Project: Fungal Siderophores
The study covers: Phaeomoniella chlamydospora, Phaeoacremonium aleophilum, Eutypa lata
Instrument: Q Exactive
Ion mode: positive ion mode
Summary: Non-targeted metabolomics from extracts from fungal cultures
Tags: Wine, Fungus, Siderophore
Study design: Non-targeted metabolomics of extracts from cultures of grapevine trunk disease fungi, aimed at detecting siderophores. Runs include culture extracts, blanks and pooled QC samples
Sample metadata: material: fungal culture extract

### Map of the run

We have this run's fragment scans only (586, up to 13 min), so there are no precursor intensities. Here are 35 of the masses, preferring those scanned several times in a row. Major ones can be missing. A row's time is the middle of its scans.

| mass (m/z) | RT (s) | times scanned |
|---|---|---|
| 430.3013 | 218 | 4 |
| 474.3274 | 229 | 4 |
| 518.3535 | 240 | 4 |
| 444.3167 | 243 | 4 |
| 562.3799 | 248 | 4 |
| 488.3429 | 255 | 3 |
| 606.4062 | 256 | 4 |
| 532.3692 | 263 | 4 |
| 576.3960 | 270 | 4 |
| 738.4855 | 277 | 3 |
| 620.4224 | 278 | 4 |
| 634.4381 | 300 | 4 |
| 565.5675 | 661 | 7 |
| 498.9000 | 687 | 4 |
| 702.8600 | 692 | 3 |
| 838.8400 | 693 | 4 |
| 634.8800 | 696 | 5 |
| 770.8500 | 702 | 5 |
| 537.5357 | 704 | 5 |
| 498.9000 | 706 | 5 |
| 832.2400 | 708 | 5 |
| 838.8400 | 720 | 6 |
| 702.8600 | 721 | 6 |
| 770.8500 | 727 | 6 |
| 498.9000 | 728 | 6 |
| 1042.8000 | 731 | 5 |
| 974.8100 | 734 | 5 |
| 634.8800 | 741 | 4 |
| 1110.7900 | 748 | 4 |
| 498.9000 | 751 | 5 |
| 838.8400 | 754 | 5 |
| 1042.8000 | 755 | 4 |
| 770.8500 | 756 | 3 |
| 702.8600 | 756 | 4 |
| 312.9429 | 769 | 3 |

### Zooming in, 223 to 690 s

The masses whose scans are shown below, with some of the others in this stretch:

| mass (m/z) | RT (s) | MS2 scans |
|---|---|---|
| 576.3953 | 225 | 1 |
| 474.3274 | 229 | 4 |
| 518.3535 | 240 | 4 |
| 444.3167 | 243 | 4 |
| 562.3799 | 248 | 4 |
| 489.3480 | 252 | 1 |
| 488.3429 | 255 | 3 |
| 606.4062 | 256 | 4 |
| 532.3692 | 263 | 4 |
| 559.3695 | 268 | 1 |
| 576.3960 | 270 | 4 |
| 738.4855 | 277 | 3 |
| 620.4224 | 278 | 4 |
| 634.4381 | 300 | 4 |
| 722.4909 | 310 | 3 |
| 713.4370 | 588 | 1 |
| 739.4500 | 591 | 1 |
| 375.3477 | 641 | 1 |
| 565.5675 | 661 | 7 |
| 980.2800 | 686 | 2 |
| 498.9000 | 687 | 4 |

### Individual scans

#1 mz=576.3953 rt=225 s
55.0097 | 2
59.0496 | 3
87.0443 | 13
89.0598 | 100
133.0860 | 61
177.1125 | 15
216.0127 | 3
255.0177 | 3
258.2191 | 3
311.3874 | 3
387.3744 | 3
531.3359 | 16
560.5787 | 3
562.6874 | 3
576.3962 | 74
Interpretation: Ion C26H58NO12+, likely [M+NH4]+ of C26H54O12; structure open.
Possible structures for C26H54O12 [M+NH4]+ (probability):
- CCCCOCCOCCOCCOCCOCCOCCOCCOCCOCCOCCOCCO: 0.20
- CC(C)(C)OCCOCCOCCOCCOCCOCCOCCOCCOCCOCCOCCO (in silico): 0.04
- something else: 0.76
Fragment ions:
- 576.3962: C26H58NO12+ (precursor)
- 531.3359: C24H51O12+ loss of C2H7N
- 89.0598: C4H9O2+
- 87.0443: C4H7O2+

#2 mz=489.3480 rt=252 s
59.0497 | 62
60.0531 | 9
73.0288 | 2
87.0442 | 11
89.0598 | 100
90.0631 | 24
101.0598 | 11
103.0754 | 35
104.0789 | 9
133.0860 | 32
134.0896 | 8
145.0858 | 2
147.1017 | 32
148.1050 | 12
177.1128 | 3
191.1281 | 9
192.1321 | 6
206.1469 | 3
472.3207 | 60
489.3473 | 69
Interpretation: Ion C22H50NO10+, likely [M+NH4]+ of C22H46O10; structure open. What was isolated is the M+1 isotope of that ion.

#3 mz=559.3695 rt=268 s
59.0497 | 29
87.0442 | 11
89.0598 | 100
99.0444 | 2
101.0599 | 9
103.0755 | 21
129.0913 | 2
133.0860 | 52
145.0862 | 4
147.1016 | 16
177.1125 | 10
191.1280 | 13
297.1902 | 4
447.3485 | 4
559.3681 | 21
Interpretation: Ion C26H55O12+, likely [M+H]+ of C26H54O12; structure open. Class: Organooxygen compounds.
Fragment ions:
- 559.3681: C26H55O12+ (precursor)
- 191.1280: C9H19O4+
- 147.1016: C7H15O3+
- 103.0755: C5H11O2+
- 101.0599: C5H9O2+
- 89.0598: C4H9O2+
- 87.0442: C4H7O2+
- 59.0497: C3H7O+

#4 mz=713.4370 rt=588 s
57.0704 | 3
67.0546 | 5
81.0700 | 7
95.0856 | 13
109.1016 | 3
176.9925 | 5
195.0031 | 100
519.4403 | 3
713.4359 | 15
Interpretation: Ion formula probably C36H67NaO10P+.
Fragment ions:
- 713.4359: C36H67NaO10P+ (precursor)
- 195.0031: C3H9NaO6P+
- 176.9925: C3H7NaO5P+
- 95.0856: C7H11+
- 81.0700: C6H9+
- 67.0546: C5H7+

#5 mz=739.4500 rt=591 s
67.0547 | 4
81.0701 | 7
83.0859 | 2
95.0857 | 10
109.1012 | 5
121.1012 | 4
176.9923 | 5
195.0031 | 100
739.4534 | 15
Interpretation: Ion C38H69NaO10P+, likely [M+Na]+ of C38H69O10P; structure open.
Fragment ions:
- 739.4534: C38H69NaO10P+ (precursor)
- 195.0031: C3H9NaO6P+
- 176.9923: C3H7NaO5P+
- 109.1012: C8H13+
- 95.0857: C7H11+
- 81.0701: C6H9+

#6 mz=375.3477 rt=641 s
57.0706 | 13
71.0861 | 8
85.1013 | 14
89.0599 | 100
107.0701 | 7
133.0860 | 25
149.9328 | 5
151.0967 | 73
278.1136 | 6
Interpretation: [M+H]+ of C22H46O4; a weak lead is 2-[2-(2-hexadecoxyethoxy)ethoxy]ethanol, CCCCCCCCCCCCCCCCOCCOCCOCCO or something close to it. Class: Organooxygen compounds.
Fragment ions:
- 151.0967: C6H15O4+
- 107.0701: C4H11O3+
- 85.1013: C6H13+
- 71.0861: C5H11+
- 57.0706: C4H9+

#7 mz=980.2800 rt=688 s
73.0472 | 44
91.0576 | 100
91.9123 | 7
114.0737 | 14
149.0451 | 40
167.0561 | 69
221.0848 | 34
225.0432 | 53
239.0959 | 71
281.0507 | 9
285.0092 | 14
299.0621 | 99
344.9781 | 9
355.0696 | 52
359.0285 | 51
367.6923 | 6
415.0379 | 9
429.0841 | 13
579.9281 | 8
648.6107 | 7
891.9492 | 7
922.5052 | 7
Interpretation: Likely siloxane background ion.

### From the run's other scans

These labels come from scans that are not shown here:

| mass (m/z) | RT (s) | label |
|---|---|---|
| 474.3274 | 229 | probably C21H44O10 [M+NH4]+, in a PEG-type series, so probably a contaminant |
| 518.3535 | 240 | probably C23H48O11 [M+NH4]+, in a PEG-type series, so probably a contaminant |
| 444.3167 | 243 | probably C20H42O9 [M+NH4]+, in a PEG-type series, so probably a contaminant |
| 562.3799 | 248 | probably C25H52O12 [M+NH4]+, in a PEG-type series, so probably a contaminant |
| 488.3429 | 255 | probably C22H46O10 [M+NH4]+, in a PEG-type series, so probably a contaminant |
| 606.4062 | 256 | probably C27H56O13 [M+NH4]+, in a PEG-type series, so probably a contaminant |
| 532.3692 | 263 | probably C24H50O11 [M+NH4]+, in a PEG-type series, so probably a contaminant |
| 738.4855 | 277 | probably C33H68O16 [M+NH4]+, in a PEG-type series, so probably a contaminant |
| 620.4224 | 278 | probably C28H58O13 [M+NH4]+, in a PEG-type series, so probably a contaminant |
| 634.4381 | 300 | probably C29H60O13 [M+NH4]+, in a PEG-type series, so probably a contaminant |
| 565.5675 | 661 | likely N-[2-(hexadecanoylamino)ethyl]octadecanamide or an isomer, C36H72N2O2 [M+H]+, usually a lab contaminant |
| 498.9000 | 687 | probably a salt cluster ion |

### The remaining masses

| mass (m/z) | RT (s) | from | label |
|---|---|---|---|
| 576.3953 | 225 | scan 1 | probably C26H54O12 [M+NH4]+ |
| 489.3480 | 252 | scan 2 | perhaps an isotope peak of C22H50NO10+ |
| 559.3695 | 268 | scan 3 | probably C26H54O12 [M+H]+ |
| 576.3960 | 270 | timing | probably [M+NH4]+ of the molecule that gives 559.3695 (C26H54O12) |
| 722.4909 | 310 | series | probably a PEG-type polymer or detergent, one of a series with steps of C2H4O |
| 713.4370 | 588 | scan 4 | tentatively C36H67NaO10P+ |
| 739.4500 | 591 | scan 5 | probably C38H69O10P [M+Na]+ |
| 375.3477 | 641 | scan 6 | tentatively 2-[2-(2-hexadecoxyethoxy)ethoxy]ethanol or an isomer, C22H46O4 [M+H]+, usually a lab contaminant |
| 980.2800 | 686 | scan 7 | probably a siloxane background ion |

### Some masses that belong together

- At 268 s, 2 masses probably come from one molecule, C26H54O12: 559.3695 [M+H]+ and 576.3960 [M+NH4]+.